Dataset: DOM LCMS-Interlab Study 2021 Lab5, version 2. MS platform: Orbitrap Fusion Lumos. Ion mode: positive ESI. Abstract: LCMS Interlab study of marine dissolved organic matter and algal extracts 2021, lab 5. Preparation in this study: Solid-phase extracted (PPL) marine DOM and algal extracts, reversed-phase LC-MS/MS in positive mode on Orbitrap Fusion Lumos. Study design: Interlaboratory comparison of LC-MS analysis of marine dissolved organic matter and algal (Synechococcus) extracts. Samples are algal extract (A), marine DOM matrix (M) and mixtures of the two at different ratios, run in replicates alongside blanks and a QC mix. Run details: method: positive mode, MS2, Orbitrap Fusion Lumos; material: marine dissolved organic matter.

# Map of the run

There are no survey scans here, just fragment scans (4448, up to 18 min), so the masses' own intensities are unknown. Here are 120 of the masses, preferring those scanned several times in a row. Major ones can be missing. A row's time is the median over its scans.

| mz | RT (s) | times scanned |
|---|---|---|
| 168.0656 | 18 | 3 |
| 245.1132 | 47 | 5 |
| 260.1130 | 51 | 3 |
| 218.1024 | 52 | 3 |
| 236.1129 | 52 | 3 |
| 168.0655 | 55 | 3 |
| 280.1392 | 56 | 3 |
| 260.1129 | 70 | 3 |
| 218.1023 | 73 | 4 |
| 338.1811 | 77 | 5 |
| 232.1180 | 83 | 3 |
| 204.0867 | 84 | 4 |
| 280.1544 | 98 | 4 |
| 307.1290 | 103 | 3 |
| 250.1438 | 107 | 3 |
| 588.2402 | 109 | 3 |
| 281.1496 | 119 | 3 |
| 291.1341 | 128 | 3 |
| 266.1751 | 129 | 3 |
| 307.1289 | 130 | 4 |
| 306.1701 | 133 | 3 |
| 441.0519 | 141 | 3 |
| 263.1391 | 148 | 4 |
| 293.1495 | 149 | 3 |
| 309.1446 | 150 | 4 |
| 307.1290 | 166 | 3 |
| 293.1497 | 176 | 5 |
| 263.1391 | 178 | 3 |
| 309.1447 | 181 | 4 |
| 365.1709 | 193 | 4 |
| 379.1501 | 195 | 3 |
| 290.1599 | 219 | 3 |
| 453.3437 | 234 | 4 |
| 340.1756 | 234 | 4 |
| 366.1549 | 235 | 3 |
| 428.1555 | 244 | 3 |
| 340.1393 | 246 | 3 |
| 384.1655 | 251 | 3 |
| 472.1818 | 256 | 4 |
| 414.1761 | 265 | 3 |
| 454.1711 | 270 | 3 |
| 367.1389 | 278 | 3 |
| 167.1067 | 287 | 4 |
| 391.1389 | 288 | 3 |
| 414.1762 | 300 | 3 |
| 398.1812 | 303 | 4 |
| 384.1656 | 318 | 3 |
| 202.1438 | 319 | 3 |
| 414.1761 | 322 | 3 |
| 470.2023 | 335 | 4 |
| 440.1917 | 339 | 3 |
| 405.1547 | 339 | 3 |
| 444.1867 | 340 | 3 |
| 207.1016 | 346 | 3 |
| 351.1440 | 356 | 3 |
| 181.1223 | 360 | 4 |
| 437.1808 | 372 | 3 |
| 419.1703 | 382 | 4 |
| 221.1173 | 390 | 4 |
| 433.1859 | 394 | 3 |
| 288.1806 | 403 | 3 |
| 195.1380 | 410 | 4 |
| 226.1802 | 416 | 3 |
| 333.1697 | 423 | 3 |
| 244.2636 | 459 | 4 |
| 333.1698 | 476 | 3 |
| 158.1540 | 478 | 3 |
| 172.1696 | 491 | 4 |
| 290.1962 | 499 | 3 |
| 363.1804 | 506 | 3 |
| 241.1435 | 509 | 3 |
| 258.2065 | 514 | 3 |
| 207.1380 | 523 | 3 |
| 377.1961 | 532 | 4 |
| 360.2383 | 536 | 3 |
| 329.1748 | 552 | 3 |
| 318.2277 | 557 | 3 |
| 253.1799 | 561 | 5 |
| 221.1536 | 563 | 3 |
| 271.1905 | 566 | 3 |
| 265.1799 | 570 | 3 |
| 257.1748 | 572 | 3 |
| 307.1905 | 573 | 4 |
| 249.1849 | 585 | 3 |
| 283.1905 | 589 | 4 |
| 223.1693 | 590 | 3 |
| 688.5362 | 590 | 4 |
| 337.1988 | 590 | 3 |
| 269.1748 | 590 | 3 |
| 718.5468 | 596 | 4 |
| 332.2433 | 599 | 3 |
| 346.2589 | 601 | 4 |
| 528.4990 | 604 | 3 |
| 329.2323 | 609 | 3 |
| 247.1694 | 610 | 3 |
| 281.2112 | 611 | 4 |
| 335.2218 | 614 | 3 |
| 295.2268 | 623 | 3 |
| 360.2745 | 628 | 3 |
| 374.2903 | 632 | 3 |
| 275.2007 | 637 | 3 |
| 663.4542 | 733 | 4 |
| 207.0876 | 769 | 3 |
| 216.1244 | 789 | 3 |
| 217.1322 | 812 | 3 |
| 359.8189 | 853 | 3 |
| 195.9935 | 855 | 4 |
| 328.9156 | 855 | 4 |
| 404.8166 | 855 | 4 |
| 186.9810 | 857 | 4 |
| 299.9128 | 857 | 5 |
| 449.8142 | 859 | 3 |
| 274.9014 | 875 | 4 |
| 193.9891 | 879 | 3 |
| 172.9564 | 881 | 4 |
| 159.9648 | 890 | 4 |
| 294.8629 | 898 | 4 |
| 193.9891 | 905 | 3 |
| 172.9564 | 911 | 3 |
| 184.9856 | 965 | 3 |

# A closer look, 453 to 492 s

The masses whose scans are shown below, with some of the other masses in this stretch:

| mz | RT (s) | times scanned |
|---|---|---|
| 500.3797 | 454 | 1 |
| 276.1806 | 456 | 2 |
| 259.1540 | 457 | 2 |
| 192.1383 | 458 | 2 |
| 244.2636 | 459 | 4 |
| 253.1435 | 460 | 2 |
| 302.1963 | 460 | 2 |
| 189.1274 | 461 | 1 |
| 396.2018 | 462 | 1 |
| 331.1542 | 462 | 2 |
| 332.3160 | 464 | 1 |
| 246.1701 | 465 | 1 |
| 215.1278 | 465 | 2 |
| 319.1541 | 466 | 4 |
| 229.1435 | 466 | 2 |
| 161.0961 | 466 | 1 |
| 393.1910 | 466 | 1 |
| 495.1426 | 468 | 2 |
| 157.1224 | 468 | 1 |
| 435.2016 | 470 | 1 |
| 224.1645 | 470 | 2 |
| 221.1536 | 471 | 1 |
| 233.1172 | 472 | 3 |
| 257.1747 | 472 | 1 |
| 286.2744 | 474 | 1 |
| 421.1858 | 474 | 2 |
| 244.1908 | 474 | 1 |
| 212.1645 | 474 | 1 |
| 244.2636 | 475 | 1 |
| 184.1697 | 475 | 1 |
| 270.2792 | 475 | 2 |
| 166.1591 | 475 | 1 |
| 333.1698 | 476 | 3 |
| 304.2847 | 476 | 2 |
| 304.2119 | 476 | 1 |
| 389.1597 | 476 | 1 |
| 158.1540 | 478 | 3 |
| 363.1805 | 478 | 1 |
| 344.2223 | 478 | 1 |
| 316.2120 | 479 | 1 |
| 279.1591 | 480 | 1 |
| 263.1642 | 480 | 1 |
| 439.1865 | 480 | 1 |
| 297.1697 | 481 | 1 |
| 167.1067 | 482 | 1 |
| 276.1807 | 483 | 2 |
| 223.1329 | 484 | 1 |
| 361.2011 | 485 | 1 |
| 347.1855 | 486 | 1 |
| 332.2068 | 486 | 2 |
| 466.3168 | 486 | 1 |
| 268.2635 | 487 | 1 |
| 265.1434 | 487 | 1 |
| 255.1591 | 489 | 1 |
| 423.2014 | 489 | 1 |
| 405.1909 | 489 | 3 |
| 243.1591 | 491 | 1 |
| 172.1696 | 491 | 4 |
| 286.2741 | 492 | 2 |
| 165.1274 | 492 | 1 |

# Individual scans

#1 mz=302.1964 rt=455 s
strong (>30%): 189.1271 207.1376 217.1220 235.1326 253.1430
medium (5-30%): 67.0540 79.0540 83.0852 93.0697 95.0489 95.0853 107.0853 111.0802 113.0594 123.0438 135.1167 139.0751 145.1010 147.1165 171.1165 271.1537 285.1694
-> Composition C15H28NO5+; not identified further.
Assigned peaks: 67.0540 = C5H7+; 79.0540 = C6H7+; 83.0852 = C6H11+; 93.0697 = C7H9+; 95.0489 = C6H7O+; 95.0853 = C7H11+; 107.0853 = C8H11+; 111.0802 = C7H11O+; 113.0594 = C6H9O2+; 123.0438 = C7H7O2+; 135.1167 = C10H15+; 139.0751 = C8H11O2+; 145.1010 = C11H13+; 147.1165 = C11H15+; 171.1165 = C13H15+; 189.1271 = C13H17O+; 207.1376 = C13H19O2+; 217.1220 = C14H17O2+; 235.1326 = C14H19O3+; 253.1430 = C14H21O4+; 271.1537 = C14H23O5+ loss of CH5N; 285.1694 = C15H25O5+ loss of NH3

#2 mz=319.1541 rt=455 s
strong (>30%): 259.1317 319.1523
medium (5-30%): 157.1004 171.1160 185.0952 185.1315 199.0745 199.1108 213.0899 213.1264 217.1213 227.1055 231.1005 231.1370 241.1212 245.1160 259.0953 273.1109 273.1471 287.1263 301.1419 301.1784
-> Composition C18H23O5+; not identified further.
Assigned peaks: 157.1004 = C12H13+; 171.1160 = C13H15+; 185.0952 = C13H13O+; 185.1315 = C14H17+; 199.0745 = C13H11O2+; 199.1108 = C14H15O+; 213.0899 = C14H13O2+; 213.1264 = C15H17O+; 217.1213 = C14H17O2+; 227.1055 = C15H15O2+ loss of C3H8O3; 231.1005 = C14H15O3+ loss of C4H8O2; 231.1370 = C15H19O2+ loss of C3H4O3; 241.1212 = C16H17O2+ loss of C2H6O3; 245.1160 = C15H17O3+ loss of C3H6O2; 259.0953 = C15H15O4+ loss of C3H8O; 259.1317 = C16H19O3+ loss of C2H4O2; 273.1109 = C16H17O4+ loss of C2H6O; 273.1471 = C17H21O3+ loss of CH2O2; 319.1523 = precursor

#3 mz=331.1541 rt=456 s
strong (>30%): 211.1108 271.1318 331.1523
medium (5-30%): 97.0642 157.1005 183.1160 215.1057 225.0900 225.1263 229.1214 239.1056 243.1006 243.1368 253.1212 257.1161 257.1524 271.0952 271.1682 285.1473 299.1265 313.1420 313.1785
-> Composition C19H23O5+; not identified further.
Assigned peaks: 97.0642 = C6H9O+; 157.1005 = C12H13+; 183.1160 = C14H15+; 211.1108 = C15H15O+; 215.1057 = C14H15O2+; 225.0900 = C15H13O2+; 225.1263 = C16H17O+; 229.1214 = C15H17O2+; 239.1056 = C16H15O2+ loss of C3H8O3; 243.1006 = C15H15O3+ loss of C4H8O2; 243.1368 = C16H19O2+ loss of C3H4O3; 253.1212 = C17H17O2+ loss of C2H6O3; 257.1161 = C16H17O3+ loss of C3H6O2; 257.1524 = C17H21O2+ loss of C2H2O3; 271.0952 = C16H15O4+ loss of C3H8O; 271.1318 = C17H19O3+ loss of C2H4O2; 285.1473 = C18H21O3+ loss of CH2O2; 299.1265 = C18H19O4+ loss of CH4O; 313.1420 = C19H21O4+ loss of H2O; 331.1523 = precursor

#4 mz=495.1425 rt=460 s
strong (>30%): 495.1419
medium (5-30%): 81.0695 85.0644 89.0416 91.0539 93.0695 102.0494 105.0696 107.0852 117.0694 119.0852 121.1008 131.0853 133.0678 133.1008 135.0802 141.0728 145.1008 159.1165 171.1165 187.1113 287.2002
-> Small ions: 171.1165 C13H15+, 159.1165 C12H15+, 145.1008 C11H13+, 135.0802 C9H11O+, 133.1008 C10H13+, 131.0853 C10H11+, 121.1008 C9H13+, 119.0852 C9H11+, 117.0694 C9H9+, 107.0852 C8H11+, 105.0696 C8H9+, 93.0695 C7H9+, 91.0539 C7H7+, 85.0644 C5H9O+, 81.0695 C6H9+. Commonly read as 91.0539 (benzyl or tropylium), though other structures fit. Ranked ion formulas (unconfirmed): C22H27N2O9S+ 0.08.

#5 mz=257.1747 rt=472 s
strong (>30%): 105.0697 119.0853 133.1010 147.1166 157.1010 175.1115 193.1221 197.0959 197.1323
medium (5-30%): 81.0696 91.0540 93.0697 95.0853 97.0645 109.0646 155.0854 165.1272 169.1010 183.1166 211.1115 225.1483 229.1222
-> Likely formula C14H24O4 ([M+H]+, ion C14H25O4+).
Assigned peaks: 81.0696 = C6H9+; 91.0540 = C7H7+; 93.0697 = C7H9+; 95.0853 = C7H11+; 97.0645 = C6H9O+; 105.0697 = C8H9+; 109.0646 = C7H9O+; 119.0853 = C9H11+; 133.1010 = C10H13+; 147.1166 = C11H15+; 155.0854 = C12H11+; 157.1010 = C12H13+; 165.1272 = C11H17O+ loss of C3H8O3; 169.1010 = C13H13+; 175.1115 = C12H15O+; 193.1221 = C12H17O2+; 225.1483 = C13H21O3+ loss of CH4O

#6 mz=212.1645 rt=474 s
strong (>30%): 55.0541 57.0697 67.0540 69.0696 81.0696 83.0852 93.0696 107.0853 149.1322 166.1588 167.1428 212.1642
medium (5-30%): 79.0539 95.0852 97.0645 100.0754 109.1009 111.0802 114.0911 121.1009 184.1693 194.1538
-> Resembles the [M+H-H2O]+ spectrum of Dodecanedioic acid (O=C(O)CCCCCCCCCCC(=O)O, m/z 213.1485); the precursor differs by +HN -O. Ion formula C12H22NO2+. Reads as O replaced by NH (such as acid to amide). The scaffold is a hypothesis.
Assigned peaks: 55.0541 = C4H7+; 57.0697 = C4H9+; 67.0540 = C5H7+; 69.0696 = C5H9+; 79.0539 = C6H7+; 81.0696 = C6H9+; 83.0852 = C6H11+; 93.0696 = C7H9+; 95.0852 = C7H11+; 97.0645 = C6H9O+; 107.0853 = C8H11+; 109.1009 = C8H13+; 111.0802 = C7H11O+; 114.0911 = C6H12NO+ loss of C6H10O; 121.1009 = C9H13+ loss of C3H9NO2; 149.1322 = C11H17+ loss of CH5NO2; 166.1588 = C11H20N+ loss of CH2O2; 167.1428 = C11H19O+ loss of CH3NO; 212.1642 = precursor

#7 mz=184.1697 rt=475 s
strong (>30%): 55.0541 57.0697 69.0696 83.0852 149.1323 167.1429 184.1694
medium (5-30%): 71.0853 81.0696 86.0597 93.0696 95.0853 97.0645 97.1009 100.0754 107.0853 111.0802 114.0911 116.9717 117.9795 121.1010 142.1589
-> Composition C11H22NO+; not identified further.
Assigned peaks: 55.0541 = C4H7+; 57.0697 = C4H9+; 69.0696 = C5H9+; 71.0853 = C5H11+; 81.0696 = C6H9+; 83.0852 = C6H11+; 86.0597 = C4H8NO+ loss of C7H14; 93.0696 = C7H9+; 95.0853 = C7H11+ loss of C4H11NO; 97.0645 = C6H9O+ loss of C5H13N; 97.1009 = C7H13+ loss of C4H9NO; 100.0754 = C5H10NO+ loss of C6H12; 107.0853 = C8H11+; 111.0802 = C7H11O+ loss of C4H11N; 114.0911 = C6H12NO+ loss of C5H10; 121.1010 = C9H13+; 142.1589 = C9H20N+ loss of C2H2O; 149.1323 = C11H17+ loss of H2O + NH3; 167.1429 = C11H19O+ loss of NH3; 184.1694 = precursor

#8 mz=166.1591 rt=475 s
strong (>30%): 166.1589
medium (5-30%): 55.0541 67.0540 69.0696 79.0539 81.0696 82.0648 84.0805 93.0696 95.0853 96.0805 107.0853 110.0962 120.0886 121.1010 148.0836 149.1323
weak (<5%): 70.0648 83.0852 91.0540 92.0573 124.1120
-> Composition C11H20N+; not identified further. Possibly formed in the source.
Assigned peaks: 55.0541 = C4H7+; 67.0540 = C5H7+ loss of C6H13N; 69.0696 = C5H9+ loss of C6H11N; 70.0648 = C4H8N+ loss of C7H12; 79.0539 = C6H7+ loss of C5H13N; 81.0696 = C6H9+ loss of C5H11N; 82.0648 = C5H8N+ loss of C6H12; 83.0852 = C6H11+ loss of C5H9N; 84.0805 = C5H10N+ loss of C6H10; 91.0540 = C7H7+; 93.0696 = C7H9+ loss of C4H11N; 95.0853 = C7H11+ loss of C4H9N; 96.0805 = C6H10N+ loss of C5H10; 107.0853 = C8H11+ loss of C3H9N; 110.0962 = C7H12N+ loss of C4H8; 121.1010 = C9H13+ loss of C2H7N; 124.1120 = C8H14N+ loss of C3H6; 149.1323 = C11H17+ loss of NH3; 166.1589 = precursor

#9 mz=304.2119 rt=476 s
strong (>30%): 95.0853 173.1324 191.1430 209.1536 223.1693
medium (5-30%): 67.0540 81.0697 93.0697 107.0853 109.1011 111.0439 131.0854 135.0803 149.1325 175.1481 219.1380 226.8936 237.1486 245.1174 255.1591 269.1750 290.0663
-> Likely formula C15H26O5 ([M+NH4]+, ion C15H30NO5+).
Assigned peaks: 67.0540 = C5H7+; 81.0697 = C6H9+; 93.0697 = C7H9+; 95.0853 = C7H11+; 107.0853 = C8H11+; 109.1011 = C8H13+; 111.0439 = C6H7O2+; 131.0854 = C10H11+; 135.0803 = C9H11O+; 149.1325 = C11H17+; 173.1324 = C13H17+; 175.1481 = C13H19+; 191.1430 = C13H19O+; 209.1536 = C13H21O2+; 219.1380 = C14H19O2+; 223.1693 = C14H23O2+; 237.1486 = C14H21O3+; 255.1591 = C14H23O4+; 269.1750 = C15H25O4+ loss of H2O + NH3

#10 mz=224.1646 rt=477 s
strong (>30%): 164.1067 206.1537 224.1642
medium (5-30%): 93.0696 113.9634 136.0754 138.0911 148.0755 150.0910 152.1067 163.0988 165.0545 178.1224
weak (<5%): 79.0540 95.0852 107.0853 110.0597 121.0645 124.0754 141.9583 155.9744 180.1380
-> Likely formula C13H21NO2 ([M+H]+, ion C13H22NO2+).
Assigned peaks: 79.0540 = C6H7+; 93.0696 = C7H9+; 110.0597 = C6H8NO+; 121.0645 = C8H9O+; 136.0754 = C8H10NO+ loss of C5H12O; 138.0911 = C8H12NO+ loss of C5H10O; 150.0910 = C9H12NO+ loss of C4H10O; 152.1067 = C9H14NO+ loss of C4H8O; 163.0988 = C10H13NO+•; 164.1067 = C10H14NO+ loss of C3H8O; 178.1224 = C11H16NO+ loss of C2H6O; 180.1380 = C11H18NO+ loss of C2H4O; 206.1537 = C13H20NO+ loss of H2O; 224.1642 = precursor

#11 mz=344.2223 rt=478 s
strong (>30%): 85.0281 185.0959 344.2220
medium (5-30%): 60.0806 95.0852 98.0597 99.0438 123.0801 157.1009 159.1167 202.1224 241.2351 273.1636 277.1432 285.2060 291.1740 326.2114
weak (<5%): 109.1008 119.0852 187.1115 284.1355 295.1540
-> Likely formula C21H29NO3 ([M+H]+, ion C21H30NO3+).
Assigned peaks: 60.0806 = C3H10N+; 85.0281 = C4H5O2+; 95.0852 = C7H11+; 98.0597 = C5H8NO+; 99.0438 = C5H7O2+; 109.1008 = C8H13+; 119.0852 = C9H11+; 123.0801 = C8H11O+; 157.1009 = C12H13+; 159.1167 = C12H15+; 185.0959 = C13H13O+; 187.1115 = C13H15O+; 202.1224 = C13H16NO+; 273.1636 = C21H21+; 291.1740 = C21H23O+ loss of 2 H2O + NH3; 326.2114 = C21H28NO2+ loss of H2O; 344.2220 = precursor

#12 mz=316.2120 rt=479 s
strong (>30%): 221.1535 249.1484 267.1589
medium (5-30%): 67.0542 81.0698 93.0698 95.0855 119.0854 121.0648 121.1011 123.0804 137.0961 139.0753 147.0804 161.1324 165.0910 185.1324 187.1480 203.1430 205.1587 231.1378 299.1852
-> Composition C16H30NO5+; not identified further.
Assigned peaks: 67.0542 = C5H7+; 81.0698 = C6H9+; 93.0698 = C7H9+; 95.0855 = C7H11+; 119.0854 = C9H11+; 121.0648 = C8H9O+; 121.1011 = C9H13+; 123.0804 = C8H11O+; 137.0961 = C9H13O+; 139.0753 = C8H11O2+; 147.0804 = C10H11O+; 161.1324 = C12H17+; 165.0910 = C10H13O2+; 185.1324 = C14H17+; 187.1480 = C14H19+; 203.1430 = C14H19O+; 205.1587 = C14H21O+; 221.1535 = C14H21O2+; 231.1378 = C15H19O2+; 249.1484 = C15H21O3+; 267.1589 = C15H23O4+; 299.1852 = C16H27O5+ loss of NH3

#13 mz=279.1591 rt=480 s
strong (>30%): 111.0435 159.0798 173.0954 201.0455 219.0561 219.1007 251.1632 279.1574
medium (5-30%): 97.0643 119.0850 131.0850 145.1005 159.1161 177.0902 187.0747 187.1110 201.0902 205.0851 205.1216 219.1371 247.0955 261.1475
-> Composition C16H23O4+; not identified further.
Assigned peaks: 97.0643 = C6H9O+; 111.0435 = C6H7O2+; 119.0850 = C9H11+; 131.0850 = C10H11+; 145.1005 = C11H13+; 159.0798 = C11H11O+; 159.1161 = C12H15+; 173.0954 = C12H13O+; 177.0902 = C11H13O2+; 187.1110 = C13H15O+ loss of C3H8O3; 201.0902 = C13H13O2+; 205.0851 = C12H13O3+ loss of C4H10O; 205.1216 = C13H17O2+ loss of C3H6O2; 219.1007 = C13H15O3+ loss of C3H8O; 219.1371 = C14H19O2+ loss of C2H4O2; 251.1632 = C15H23O3+ loss of CO; 261.1475 = C16H21O3+ loss of H2O; 279.1574 = precursor

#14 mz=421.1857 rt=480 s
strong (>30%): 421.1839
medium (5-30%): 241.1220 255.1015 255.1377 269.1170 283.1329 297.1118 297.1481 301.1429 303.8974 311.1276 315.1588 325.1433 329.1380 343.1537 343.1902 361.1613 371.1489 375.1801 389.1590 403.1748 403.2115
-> Likely formula C22H28O8 ([M+H]+, ion C22H29O8+).
Assigned peaks: 241.1220 = C16H17O2+; 255.1015 = C16H15O3+; 255.1377 = C17H19O2+; 269.1170 = C17H17O3+; 283.1329 = C18H19O3+; 297.1481 = C19H21O3+; 301.1429 = C18H21O4+; 311.1276 = C19H19O4+; 315.1588 = C19H23O4+; 325.1433 = C20H21O4+; 329.1380 = C19H21O5+ loss of C3H8O3; 343.1537 = C20H23O5+ loss of C2H6O3; 343.1902 = C21H27O4+ loss of CH2O4; 371.1489 = C21H23O6+; 375.1801 = C21H27O6+ loss of CH2O2; 389.1590 = C21H25O7+ loss of CH4O; 403.1748 = C22H27O7+ loss of H2O; 421.1839 = precursor

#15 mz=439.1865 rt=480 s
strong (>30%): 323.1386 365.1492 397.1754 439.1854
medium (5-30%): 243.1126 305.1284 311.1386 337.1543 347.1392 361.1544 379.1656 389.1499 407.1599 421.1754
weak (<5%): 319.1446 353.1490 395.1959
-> Likely formula C24H26N2O6 ([M+H]+, ion C24H27N2O6+).
Assigned peaks: 243.1126 = C14H15N2O2+; 305.1284 = C19H17N2O2+; 311.1386 = C18H19N2O3+; 323.1386 = C19H19N2O3+; 337.1543 = C20H21N2O3+; 347.1392 = C21H19N2O3+ loss of C3H8O3; 361.1544 = C22H21N2O3+ loss of C2H6O3; 365.1492 = C21H21N2O4+ loss of C3H6O2; 379.1656 = C22H23N2O4+ loss of C2H4O2; 389.1499 = C23H21N2O4+; 397.1754 = C22H25N2O5+ loss of C2H2O; 407.1599 = C23H23N2O5+ loss of CH4O; 421.1754 = C24H25N2O5+ loss of H2O; 439.1854 = precursor

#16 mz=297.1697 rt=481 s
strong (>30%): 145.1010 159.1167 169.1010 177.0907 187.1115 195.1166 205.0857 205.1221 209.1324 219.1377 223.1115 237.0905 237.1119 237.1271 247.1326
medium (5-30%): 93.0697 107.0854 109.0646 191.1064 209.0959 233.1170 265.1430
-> Likely formula C16H24O5 ([M+H]+, ion C16H25O5+).
Assigned peaks: 93.0697 = C7H9+; 107.0854 = C8H11+; 109.0646 = C7H9O+; 145.1010 = C11H13+; 159.1167 = C12H15+; 169.1010 = C13H13+; 177.0907 = C11H13O2+; 187.1115 = C13H15O+; 191.1064 = C12H15O2+; 195.1166 = C15H15+; 205.1221 = C13H17O2+ loss of C3H8O3; 209.0959 = C15H13O+; 219.1377 = C14H19O2+ loss of C2H6O3; 233.1170 = C14H17O3+; 237.1119 = C13H17O4+ loss of C3H8O; 247.1326 = C15H19O3+; 265.1430 = C15H21O4+ loss of CH4O

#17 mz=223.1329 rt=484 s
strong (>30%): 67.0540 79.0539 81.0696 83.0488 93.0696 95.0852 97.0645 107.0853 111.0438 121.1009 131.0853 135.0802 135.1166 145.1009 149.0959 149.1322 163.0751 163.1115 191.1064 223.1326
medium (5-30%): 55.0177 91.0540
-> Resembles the [M+H]+ spectrum of Eremofortin B (CC(C)=C1CC2(C)C(=CC1=O)C1OC1C(O)C2C, m/z 249.1485); the precursor differs by -C2H2. Likely C13H18O3, observed as [M+H]+. Probably C2H2 fewer; the site is not known. Treat the relationship as a lead only.
Assigned peaks: 67.0540 = C5H7+; 79.0539 = C6H7+; 81.0696 = C6H9+; 83.0488 = C5H7O+; 91.0540 = C7H7+; 93.0696 = C7H9+; 95.0852 = C7H11+; 97.0645 = C6H9O+; 107.0853 = C8H11+; 111.0438 = C6H7O2+; 121.1009 = C9H13+; 131.0853 = C10H11+ loss of C3H8O3; 135.0802 = C9H11O+ loss of C4H8O2; 135.1166 = C10H15+ loss of C3H4O3; 145.1009 = C11H13+ loss of C2H6O3; 149.0959 = C10H13O+ loss of C3H6O2; 149.1322 = C11H17+ loss of C2H2O3; 163.0751 = C10H11O2+ loss of C3H8O; 163.1115 = C11H15O+ loss of C2H4O2; 191.1064 = C12H15O2+ loss of CH4O; 223.1326 = precursor

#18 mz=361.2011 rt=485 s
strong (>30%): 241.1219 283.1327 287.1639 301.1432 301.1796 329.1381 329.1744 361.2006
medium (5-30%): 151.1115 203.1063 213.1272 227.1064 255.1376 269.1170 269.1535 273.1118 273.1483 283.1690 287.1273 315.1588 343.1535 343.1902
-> Composition C21H29O5+; not identified further.
Assigned peaks: 151.1115 = C10H15O+; 203.1063 = C13H15O2+; 213.1272 = C15H17O+; 227.1064 = C15H15O2+; 241.1219 = C16H17O2+; 255.1376 = C17H19O2+; 269.1535 = C18H21O2+ loss of C3H8O3; 273.1118 = C16H17O4+ loss of C5H12O; 273.1483 = C17H21O3+ loss of C4H8O2; 283.1327 = C18H19O3+; 283.1690 = C19H23O2+ loss of C2H6O3; 287.1273 = C17H19O4+ loss of C4H10O; 287.1639 = C18H23O3+ loss of C3H6O2; 301.1432 = C18H21O4+ loss of C3H8O; 301.1796 = C19H25O3+ loss of C2H4O2; 315.1588 = C19H23O4+ loss of C2H6O; 329.1744 = C20H25O4+ loss of CH4O; 343.1902 = C21H27O4+ loss of H2O; 361.2006 = precursor

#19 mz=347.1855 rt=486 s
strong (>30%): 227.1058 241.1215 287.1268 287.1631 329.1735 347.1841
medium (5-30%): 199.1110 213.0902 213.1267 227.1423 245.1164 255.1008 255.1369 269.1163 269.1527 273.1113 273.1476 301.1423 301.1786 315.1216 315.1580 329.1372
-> Composition C20H27O5+; not identified further.
Assigned peaks: 199.1110 = C14H15O+; 213.0902 = C14H13O2+; 213.1267 = C15H17O+; 227.1058 = C15H15O2+; 227.1423 = C16H19O+; 241.1215 = C16H17O2+; 245.1164 = C15H17O3+; 255.1369 = C17H19O2+ loss of C3H8O3; 269.1163 = C17H17O3+; 269.1527 = C18H21O2+ loss of C2H6O3; 273.1113 = C16H17O4+ loss of C4H10O; 273.1476 = C17H21O3+ loss of C3H6O2; 287.1268 = C17H19O4+ loss of C3H8O; 287.1631 = C18H23O3+ loss of C2H4O2; 301.1423 = C18H21O4+ loss of C2H6O; 301.1786 = C19H25O3+ loss of CH2O2; 315.1580 = C19H23O4+ loss of CH4O; 329.1735 = C20H25O4+ loss of H2O; 347.1841 = precursor

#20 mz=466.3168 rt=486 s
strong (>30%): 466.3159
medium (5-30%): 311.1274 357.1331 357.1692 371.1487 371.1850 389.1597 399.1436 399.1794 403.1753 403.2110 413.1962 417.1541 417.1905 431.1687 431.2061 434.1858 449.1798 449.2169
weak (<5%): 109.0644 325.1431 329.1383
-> Ion formula probably C26H44NO6+. This spectrum alone may not be enough to confirm it.

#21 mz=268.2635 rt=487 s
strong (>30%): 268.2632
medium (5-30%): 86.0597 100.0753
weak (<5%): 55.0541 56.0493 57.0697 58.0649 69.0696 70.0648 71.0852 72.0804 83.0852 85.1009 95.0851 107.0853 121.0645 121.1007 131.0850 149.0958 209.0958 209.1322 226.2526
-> Composition C17H34NO+; not identified further.
Assigned peaks: 57.0697 = C4H9+; 58.0649 = C3H8N+; 70.0648 = C4H8N+; 71.0852 = C5H11+; 86.0597 = C4H8NO+; 100.0753 = C5H10NO+; 268.2632 = precursor

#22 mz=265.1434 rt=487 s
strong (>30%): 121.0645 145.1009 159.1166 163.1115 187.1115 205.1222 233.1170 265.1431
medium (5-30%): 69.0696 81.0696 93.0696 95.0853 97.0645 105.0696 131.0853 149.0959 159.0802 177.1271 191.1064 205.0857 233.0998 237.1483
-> Composition C15H21O4+; not identified further.
Assigned peaks: 69.0696 = C5H9+; 81.0696 = C6H9+; 93.0696 = C7H9+; 95.0853 = C7H11+; 97.0645 = C6H9O+; 105.0696 = C8H9+; 121.0645 = C8H9O+; 131.0853 = C10H11+; 145.1009 = C11H13+; 149.0959 = C10H13O+; 159.0802 = C11H11O+; 159.1166 = C12H15+; 163.1115 = C11H15O+; 177.1271 = C12H17O+ loss of C3H4O3; 187.1115 = C13H15O+ loss of C2H6O3; 191.1064 = C12H15O2+ loss of C3H6O2; 205.0857 = C12H13O3+ loss of C3H8O; 205.1222 = C13H17O2+ loss of C2H4O2; 233.1170 = C14H17O3+ loss of CH4O; 237.1483 = C14H21O3+ loss of CO; 265.1431 = precursor

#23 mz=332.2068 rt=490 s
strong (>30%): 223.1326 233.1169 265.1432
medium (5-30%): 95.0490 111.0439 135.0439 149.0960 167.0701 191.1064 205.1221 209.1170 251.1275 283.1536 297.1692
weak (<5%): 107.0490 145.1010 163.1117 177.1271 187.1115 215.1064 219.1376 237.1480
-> Likely formula C16H26O6 ([M+NH4]+, ion C16H30NO6+).
Assigned peaks: 95.0490 = C6H7O+; 111.0439 = C6H7O2+; 135.0439 = C8H7O2+; 149.0960 = C10H13O+; 167.0701 = C9H11O3+; 205.1221 = C13H17O2+; 215.1064 = C14H15O2+; 223.1326 = C13H19O3+; 233.1169 = C14H17O3+; 251.1275 = C14H19O4+; 265.1432 = C15H21O4+; 283.1536 = C15H23O5+; 297.1692 = C16H25O5+ loss of H2O + NH3

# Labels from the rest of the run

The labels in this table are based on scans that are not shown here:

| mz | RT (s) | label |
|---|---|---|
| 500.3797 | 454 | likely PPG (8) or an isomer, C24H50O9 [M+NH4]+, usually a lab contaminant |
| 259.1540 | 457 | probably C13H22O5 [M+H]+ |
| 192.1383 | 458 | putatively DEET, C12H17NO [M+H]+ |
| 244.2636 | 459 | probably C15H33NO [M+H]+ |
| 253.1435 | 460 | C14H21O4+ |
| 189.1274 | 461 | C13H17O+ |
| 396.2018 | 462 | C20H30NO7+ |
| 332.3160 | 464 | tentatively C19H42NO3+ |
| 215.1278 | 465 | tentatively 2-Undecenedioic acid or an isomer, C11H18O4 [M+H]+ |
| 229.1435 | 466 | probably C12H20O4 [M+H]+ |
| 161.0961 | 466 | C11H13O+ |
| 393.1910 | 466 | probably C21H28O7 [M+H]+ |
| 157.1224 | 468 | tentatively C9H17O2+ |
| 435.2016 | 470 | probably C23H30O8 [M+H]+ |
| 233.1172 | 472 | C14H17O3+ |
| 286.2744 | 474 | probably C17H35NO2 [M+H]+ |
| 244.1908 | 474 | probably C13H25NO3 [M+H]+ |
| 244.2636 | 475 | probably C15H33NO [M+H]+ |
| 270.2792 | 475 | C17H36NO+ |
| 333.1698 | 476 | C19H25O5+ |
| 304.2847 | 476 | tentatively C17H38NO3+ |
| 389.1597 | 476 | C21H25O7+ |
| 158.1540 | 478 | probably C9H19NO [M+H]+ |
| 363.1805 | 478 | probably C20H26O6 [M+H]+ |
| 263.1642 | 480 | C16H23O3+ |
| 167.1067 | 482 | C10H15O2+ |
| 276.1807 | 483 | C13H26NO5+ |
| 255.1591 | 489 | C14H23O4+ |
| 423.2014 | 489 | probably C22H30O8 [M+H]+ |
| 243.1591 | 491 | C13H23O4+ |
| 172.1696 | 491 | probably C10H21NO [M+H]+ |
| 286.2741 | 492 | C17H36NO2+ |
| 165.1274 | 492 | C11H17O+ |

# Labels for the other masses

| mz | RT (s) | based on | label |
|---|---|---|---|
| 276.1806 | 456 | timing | probably [M+NH4]+ of the molecule that gives 259.1540 (C13H22O5) |
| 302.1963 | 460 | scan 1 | C15H28NO5+ |
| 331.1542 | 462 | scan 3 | C19H23O5+ |
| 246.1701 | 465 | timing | probably [M+NH4]+ of the molecule that gives 229.1435 (C12H20O4) |
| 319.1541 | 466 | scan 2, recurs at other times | C18H23O5+ (perhaps background, or a peak's tail) |
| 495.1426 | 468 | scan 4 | no label |
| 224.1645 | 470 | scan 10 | probably C13H21NO2 [M+H]+ |
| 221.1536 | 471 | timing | probably [M+H-2H2O]+ of the molecule that gives 257.1747 (C14H24O4) |
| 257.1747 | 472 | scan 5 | probably C14H24O4 [M+H]+ |
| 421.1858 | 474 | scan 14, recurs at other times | probably C22H28O8 [M+H]+ (perhaps background, or a peak's tail) |
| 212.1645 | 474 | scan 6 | C12H22NO2+ |
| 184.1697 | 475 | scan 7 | C11H22NO+ |
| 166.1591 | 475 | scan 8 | C11H20N+ |
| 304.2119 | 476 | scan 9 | probably C15H26O5 [M+NH4]+ |
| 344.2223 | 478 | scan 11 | probably C21H29NO3 [M+H]+ |
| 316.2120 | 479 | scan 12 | C16H30NO5+ |
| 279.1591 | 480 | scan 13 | C16H23O4+ |
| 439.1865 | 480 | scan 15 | probably C24H26N2O6 [M+H]+ |
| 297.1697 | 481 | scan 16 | probably C16H24O5 [M+H]+ |
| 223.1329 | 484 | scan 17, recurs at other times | probably C13H18O3 [M+H]+ (perhaps background, or a peak's tail) |
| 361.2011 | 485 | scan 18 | C21H29O5+ |
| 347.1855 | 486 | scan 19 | C20H27O5+ |
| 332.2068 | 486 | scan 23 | probably C16H26O6 [M+NH4]+ |
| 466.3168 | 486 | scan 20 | tentatively C26H44NO6+ |
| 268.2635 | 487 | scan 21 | C17H34NO+ |
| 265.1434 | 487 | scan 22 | C15H21O4+ |
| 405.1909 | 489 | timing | probably [M+H-H2O]+ of the molecule that gives 423.2014 (C22H30O8) |

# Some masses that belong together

- At 457 s, 2 masses probably come from one molecule, C13H22O5: 259.1540 [M+H]+ and 276.1806 [M+NH4]+.
- At 466 s, 2 masses probably come from one molecule, C12H20O4: 229.1435 [M+H]+ and 246.1701 [M+NH4]+.
- At 472 s, 2 masses probably come from one molecule, C14H24O4: 257.1747 [M+H]+ and 221.1536 [M+H-2H2O]+.
- At 489 s, 2 masses probably come from one molecule, C22H30O8: 423.2014 [M+H]+ and 405.1909 [M+H-H2O]+.